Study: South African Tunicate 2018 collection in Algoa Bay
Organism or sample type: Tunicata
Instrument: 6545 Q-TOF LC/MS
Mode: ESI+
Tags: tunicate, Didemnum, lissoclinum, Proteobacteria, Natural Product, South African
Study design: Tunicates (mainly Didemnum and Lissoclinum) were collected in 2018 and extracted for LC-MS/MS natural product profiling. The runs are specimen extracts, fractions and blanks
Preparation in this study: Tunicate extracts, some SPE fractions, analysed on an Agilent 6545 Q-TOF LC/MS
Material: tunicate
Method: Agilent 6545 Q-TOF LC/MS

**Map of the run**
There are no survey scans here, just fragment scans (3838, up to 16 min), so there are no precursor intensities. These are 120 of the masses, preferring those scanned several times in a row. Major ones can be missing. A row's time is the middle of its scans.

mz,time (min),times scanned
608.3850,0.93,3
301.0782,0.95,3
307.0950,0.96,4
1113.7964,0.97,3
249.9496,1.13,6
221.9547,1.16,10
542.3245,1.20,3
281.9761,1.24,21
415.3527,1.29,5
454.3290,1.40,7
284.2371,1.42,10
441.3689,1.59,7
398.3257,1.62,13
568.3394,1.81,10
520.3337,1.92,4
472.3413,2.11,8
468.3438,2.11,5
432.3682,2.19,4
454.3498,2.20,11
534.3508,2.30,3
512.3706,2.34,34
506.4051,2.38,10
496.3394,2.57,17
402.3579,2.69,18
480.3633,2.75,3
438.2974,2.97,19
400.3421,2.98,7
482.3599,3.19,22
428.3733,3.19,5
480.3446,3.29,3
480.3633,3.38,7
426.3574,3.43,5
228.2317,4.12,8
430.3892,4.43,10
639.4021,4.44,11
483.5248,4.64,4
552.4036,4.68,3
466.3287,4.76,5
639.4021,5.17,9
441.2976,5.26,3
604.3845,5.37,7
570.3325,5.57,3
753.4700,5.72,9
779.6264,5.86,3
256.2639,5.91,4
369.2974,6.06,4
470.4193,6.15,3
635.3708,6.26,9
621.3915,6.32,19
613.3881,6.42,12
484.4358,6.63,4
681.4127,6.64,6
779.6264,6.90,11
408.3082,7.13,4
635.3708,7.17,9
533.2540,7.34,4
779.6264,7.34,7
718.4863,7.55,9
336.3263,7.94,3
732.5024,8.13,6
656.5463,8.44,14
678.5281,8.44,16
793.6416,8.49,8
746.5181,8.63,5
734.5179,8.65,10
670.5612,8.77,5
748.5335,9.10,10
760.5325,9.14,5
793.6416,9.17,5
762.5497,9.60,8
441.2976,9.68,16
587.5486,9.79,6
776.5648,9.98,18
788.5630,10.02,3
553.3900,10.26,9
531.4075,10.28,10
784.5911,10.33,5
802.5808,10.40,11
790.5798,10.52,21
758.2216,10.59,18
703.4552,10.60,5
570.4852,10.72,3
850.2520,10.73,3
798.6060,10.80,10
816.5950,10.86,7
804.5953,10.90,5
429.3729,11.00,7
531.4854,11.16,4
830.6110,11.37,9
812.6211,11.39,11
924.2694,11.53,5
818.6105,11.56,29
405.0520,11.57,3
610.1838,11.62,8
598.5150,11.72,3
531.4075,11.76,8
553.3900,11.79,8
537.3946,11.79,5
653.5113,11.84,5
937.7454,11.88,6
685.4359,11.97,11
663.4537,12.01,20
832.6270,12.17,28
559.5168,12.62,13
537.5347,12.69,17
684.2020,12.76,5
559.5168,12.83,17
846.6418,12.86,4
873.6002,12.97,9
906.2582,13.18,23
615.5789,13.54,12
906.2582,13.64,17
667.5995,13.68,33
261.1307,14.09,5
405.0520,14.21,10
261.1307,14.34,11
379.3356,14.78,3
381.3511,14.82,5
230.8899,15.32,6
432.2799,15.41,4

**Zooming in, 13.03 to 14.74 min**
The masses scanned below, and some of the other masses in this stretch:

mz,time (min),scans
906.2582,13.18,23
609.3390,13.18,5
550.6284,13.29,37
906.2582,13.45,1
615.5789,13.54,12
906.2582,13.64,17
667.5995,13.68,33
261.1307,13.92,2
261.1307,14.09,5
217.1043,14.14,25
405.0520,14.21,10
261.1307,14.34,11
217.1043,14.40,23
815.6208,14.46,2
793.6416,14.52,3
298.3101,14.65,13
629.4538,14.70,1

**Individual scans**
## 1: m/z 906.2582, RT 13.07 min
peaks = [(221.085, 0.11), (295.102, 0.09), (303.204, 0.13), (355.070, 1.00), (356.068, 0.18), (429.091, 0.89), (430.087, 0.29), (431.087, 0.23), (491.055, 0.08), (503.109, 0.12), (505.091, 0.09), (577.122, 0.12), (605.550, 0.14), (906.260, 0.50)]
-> Reads as siloxane background ion. This scan alone may not settle the call. Confidence 0.93.

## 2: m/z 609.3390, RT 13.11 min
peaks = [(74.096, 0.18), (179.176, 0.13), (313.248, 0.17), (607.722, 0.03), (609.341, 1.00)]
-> Best ion formula, uncertain: C34H50NaO8+. This scan alone may not settle the call.

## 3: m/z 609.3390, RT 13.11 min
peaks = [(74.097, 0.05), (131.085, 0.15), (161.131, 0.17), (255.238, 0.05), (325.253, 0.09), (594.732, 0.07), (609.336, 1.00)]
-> Best ion formula, uncertain: C34H50NaO8+. This scan alone may not settle the call. Confidence 0.67.
Assigned peaks:
  131.085: C10H11+
  325.253: C23H33O+
  609.336: C34H50NaO8+ (precursor)

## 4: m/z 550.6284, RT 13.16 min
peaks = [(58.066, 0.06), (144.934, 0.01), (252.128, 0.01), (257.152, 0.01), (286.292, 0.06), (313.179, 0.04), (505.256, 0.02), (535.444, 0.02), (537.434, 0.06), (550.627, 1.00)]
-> Best ion formula, uncertain: C38H80N+.

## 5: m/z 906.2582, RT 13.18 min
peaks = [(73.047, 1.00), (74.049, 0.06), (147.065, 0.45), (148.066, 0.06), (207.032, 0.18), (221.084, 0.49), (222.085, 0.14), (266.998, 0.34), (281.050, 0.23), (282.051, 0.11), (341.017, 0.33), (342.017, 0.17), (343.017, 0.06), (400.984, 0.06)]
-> Reads as siloxane background ion. Confidence 0.95.

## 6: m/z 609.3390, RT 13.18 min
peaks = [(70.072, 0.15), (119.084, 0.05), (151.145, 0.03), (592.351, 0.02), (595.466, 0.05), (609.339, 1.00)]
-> Best ion formula, uncertain: C34H50NaO8+. This scan alone may not settle the call.

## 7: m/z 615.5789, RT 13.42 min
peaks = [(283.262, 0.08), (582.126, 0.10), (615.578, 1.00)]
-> Ion formula C38H76N2NaO2+; adduct and structure open. Another ion of the same compound would help confirm this.

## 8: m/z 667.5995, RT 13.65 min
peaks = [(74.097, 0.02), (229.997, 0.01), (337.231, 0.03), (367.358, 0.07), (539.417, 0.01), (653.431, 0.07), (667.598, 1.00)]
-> Best ion formula, uncertain: C43H80NaO3+. Another ion of the same compound would help confirm this.

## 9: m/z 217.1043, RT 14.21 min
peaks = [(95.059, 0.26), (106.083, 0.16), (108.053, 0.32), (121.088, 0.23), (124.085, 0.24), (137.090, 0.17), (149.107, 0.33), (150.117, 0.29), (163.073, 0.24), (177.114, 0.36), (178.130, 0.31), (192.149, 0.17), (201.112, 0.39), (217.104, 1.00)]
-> Precursor loses 3 H2O to 163.073. Small ions: 149.107 C9H13N2+.

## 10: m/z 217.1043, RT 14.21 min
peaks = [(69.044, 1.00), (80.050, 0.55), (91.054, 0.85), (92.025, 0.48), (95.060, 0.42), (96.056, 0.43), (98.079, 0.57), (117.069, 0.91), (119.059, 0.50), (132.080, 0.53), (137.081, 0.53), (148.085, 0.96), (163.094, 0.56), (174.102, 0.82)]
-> Small ions: 117.069 C9H9+, 95.060 C5H7N2+, 91.054 C7H7+, 80.050 C5H6N+.

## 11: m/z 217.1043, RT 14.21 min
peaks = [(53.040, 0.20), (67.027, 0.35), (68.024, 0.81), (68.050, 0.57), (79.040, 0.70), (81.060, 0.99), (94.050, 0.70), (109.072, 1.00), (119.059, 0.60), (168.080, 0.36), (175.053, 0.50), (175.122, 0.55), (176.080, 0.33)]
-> Small ions: 68.050 C4H6N+, 68.024 C2H2N3+.

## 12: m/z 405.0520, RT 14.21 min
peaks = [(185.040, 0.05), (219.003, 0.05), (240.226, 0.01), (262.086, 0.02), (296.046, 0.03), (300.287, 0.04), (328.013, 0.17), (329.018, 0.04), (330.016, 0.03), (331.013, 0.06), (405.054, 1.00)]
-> Best ion formula, uncertain: C24H18ClS2+. This scan alone may not settle the call.

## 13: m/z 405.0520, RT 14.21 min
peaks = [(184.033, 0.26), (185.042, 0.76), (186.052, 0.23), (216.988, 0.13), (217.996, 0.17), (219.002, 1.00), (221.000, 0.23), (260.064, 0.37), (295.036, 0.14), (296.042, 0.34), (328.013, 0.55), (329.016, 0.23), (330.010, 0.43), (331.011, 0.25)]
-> Likely formula C24H18ClS2 ([M]+, ion C24H18ClS2+). Confidence 0.75.
Assigned peaks:
  185.042: C12H9S+
  216.988: C12H6ClS+
  217.996: C12H7ClS+•
  219.002: C12H8ClS+
  296.042: C18H13ClS+•
  328.013: C18H13ClS2+•
Structure candidates for C24H18ClS2 [M]+, most likely first:
  (4-chlorophenyl)-phenyl-(4-phenylsulfanylphenyl)sulfanium, Clc1ccc([S+](c2ccccc2)c2ccc(Sc3ccccc3)cc2)cc1 7%
  Clc1cc([S+](c2ccccc2)c2ccccc2)ccc1Sc1ccccc1 (in silico) 3%
  other 90%

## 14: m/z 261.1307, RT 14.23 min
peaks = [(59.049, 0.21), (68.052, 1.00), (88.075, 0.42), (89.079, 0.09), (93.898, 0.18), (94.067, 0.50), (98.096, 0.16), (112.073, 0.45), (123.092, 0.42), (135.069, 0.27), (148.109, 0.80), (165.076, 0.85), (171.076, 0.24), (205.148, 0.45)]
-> Small ions: 98.096 C6H12N+, 88.075 C4H10NO+, 59.049 C3H7O+.

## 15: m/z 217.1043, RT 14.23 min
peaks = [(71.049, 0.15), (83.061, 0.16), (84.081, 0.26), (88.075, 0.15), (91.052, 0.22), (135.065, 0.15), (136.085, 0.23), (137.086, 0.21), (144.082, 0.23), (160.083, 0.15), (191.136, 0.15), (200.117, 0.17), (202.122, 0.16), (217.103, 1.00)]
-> Small ions: 83.061 C4H7N2+.

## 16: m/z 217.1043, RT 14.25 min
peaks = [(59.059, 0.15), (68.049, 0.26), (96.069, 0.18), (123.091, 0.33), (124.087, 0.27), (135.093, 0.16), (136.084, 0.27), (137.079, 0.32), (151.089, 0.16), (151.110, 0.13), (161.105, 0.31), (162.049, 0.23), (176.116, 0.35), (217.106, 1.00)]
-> Small ions: 124.087 C6H10N3+, 123.091 C7H11N2+, 68.049 C4H6N+.

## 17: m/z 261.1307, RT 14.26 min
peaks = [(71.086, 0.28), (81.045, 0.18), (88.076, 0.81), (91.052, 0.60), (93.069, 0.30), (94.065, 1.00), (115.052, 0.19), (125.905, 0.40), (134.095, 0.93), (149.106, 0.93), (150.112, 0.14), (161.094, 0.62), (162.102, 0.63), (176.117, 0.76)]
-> Small ions: 162.102 C9H12N3+, 150.112 C6H16NO3+, 94.065 C6H8N+, 93.069 C7H9+, 88.076 C4H10NO+, 81.045 C4H5N2+, 71.086 C5H11+.

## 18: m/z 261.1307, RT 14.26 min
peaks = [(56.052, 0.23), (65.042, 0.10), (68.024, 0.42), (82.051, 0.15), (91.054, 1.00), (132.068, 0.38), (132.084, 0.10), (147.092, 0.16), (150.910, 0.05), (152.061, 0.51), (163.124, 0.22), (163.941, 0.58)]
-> Small ions: 91.054 C7H7+, 68.024 C2H2N3+.

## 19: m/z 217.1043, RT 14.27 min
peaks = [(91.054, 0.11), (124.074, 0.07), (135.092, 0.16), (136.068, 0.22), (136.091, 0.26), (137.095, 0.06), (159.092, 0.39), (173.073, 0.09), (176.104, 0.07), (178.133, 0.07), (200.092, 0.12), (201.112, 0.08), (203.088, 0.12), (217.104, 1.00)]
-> Small ions: 135.092 C8H11N2+, 91.054 C7H7+.

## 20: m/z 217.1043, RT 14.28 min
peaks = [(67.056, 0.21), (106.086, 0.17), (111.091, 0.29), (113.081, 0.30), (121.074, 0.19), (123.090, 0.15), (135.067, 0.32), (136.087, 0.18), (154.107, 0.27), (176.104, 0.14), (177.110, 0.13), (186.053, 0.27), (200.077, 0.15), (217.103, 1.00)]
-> Precursor loses NH3 to 200.077. Small ions: 106.086 C4H12NO2+.

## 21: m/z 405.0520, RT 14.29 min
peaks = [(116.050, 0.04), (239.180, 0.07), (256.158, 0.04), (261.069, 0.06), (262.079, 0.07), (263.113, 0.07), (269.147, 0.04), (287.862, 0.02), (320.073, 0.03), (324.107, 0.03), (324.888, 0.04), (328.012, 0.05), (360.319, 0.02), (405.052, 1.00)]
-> Best ion formula, uncertain: C24H18ClS2+. This scan alone may not settle the call.

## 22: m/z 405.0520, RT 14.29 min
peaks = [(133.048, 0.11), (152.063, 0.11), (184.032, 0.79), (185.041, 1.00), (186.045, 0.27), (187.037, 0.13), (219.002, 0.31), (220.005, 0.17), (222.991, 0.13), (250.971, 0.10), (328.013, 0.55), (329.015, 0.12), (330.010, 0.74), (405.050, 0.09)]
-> Likely formula C24H18ClS2 ([M]+, ion C24H18ClS2+).

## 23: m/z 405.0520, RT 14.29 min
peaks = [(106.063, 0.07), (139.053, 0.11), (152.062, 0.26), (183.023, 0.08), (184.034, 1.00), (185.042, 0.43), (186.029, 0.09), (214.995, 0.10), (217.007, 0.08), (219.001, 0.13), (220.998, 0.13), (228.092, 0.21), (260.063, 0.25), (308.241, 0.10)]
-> Best ion formula, uncertain: C24H18ClS2+. Confidence 0.75.
Assigned peaks:
  152.062: C12H8+•
  184.034: C12H8S+•
  185.042: C12H9S+
  228.092: C18H12+•

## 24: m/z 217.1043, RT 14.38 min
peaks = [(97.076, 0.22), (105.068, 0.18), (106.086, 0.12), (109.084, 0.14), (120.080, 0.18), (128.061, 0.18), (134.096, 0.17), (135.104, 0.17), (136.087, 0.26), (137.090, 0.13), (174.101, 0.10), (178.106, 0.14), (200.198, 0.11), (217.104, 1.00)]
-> Small ions: 120.080 C8H10N+, 106.086 C4H12NO2+, 97.076 C5H9N2+.

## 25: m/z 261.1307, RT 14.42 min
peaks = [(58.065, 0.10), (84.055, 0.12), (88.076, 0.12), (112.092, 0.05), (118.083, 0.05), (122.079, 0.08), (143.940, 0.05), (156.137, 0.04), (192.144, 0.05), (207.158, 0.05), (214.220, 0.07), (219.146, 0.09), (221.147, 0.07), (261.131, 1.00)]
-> Small ions: 88.076 C4H10NO+, 58.065 C3H8N+.

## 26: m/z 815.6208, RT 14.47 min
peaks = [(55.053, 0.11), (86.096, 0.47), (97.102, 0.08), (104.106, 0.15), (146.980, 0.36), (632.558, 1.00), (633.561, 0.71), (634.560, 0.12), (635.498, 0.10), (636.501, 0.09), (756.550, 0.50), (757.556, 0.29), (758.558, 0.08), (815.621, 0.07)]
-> Best ion formula, uncertain: C43H89N2NaO8P+. Another ion of the same compound would help confirm this. Confidence 0.82.
Assigned peaks:
  55.053: C4H7+
  86.096: C5H12N+
  97.102: C7H13+
  104.106: C5H14NO+
  756.550: C40H80NNaO8P+ (C3H9N lost)
  815.621: C43H89N2NaO8P+ (precursor)

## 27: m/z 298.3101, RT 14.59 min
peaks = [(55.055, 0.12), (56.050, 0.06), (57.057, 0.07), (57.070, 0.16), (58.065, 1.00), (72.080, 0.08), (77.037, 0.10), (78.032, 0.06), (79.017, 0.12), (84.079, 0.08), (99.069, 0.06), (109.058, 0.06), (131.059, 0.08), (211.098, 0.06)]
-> Ion formula C19H40NO+; adduct and structure open. Confidence 0.98.
Assigned peaks:
  55.055: C4H7+
  56.050: C3H6N+
  57.070: C4H9+
  58.065: C3H8N+
  72.080: C4H10N+

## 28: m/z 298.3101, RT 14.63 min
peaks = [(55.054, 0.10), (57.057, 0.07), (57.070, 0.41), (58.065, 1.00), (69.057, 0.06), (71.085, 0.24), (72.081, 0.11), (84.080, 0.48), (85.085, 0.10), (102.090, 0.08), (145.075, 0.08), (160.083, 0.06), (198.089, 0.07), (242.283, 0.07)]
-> Ion formula C19H40NO+; adduct and structure open. Confidence 0.99.
Assigned peaks:
  55.054: C4H7+
  57.070: C4H9+
  58.065: C3H8N+
  71.085: C5H11+
  72.081: C4H10N+
  84.080: C5H10N+
  102.090: C5H12NO+
  242.283: C16H36N+ (C3H4O lost)
Structure candidates for C19H40NO [M]+, most likely first:
  dimethyl-(oxiran-2-ylmethyl)-tetradecylazanium, CCCCCCCCCCCCCC[N+](C)(C)CC1CO1 13%
  other 87%

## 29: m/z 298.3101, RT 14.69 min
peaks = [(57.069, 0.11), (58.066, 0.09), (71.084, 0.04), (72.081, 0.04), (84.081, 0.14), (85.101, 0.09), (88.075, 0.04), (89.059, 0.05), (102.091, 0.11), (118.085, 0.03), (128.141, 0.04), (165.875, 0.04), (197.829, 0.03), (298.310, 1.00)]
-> Ion formula C19H40NO+; adduct and structure open. Confidence 0.97.
Assigned peaks:
  57.069: C4H9+
  58.066: C3H8N+
  72.081: C4H10N+
  84.081: C5H10N+
  85.101: C6H13+
  88.075: C4H10NO+
  102.091: C5H12NO+
  298.310: C19H40NO+ (precursor)

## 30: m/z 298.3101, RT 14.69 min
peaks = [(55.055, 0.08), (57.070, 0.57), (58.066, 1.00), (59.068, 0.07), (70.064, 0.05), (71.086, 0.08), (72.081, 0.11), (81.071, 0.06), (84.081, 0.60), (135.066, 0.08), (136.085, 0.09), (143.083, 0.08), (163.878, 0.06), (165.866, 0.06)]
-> Ion formula C19H40NO+; adduct and structure open. Confidence 0.99.
Assigned peaks:
  55.055: C4H7+
  57.070: C4H9+
  58.066: C3H8N+
  70.064: C4H8N+
  71.086: C5H11+
  72.081: C4H10N+
  81.071: C6H9+
  84.081: C5H10N+
Structure candidates for C19H40NO [M]+, most likely first:
  dimethyl-(oxiran-2-ylmethyl)-tetradecylazanium, CCCCCCCCCCCCCC[N+](C)(C)CC1CO1 13%
  other 87%

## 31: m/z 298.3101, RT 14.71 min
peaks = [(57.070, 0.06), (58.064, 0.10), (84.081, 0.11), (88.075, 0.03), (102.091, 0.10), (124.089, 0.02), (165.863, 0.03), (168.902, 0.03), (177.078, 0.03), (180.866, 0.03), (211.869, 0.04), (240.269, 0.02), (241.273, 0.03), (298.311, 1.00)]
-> Ion formula C19H40NO+; adduct and structure open. Confidence 0.95.
Assigned peaks:
  57.070: C4H9+
  58.064: C3H8N+
  84.081: C5H10N+
  88.075: C4H10NO+
  102.091: C5H12NO+
  240.269: C16H34N+ (C3H6O lost)
  298.311: C19H40NO+ (precursor)

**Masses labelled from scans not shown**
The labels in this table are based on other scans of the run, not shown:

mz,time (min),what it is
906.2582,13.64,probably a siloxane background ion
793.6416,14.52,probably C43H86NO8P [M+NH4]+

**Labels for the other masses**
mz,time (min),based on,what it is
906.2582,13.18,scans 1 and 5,probably a siloxane background ion
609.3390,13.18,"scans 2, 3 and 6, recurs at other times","tentatively C34H50NaO8+ (perhaps background, or a peak's tail)"
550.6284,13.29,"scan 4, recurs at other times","tentatively C38H80N+ (perhaps background, or a peak's tail)"
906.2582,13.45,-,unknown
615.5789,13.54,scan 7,probably C38H76N2NaO2+
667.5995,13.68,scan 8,tentatively C43H80NaO3+
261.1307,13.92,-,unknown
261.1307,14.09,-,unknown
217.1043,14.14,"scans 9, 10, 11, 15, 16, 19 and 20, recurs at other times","unknown (perhaps background, or a peak's tail)"
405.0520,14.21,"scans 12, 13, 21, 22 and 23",probably C24H18ClS2 [M]+
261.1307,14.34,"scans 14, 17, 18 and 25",unknown
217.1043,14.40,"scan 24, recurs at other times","unknown (perhaps background, or a peak's tail)"
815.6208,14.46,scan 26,tentatively C43H89N2NaO8P+
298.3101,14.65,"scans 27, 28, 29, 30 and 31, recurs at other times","C19H40NO+ (perhaps background, or a peak's tail)"
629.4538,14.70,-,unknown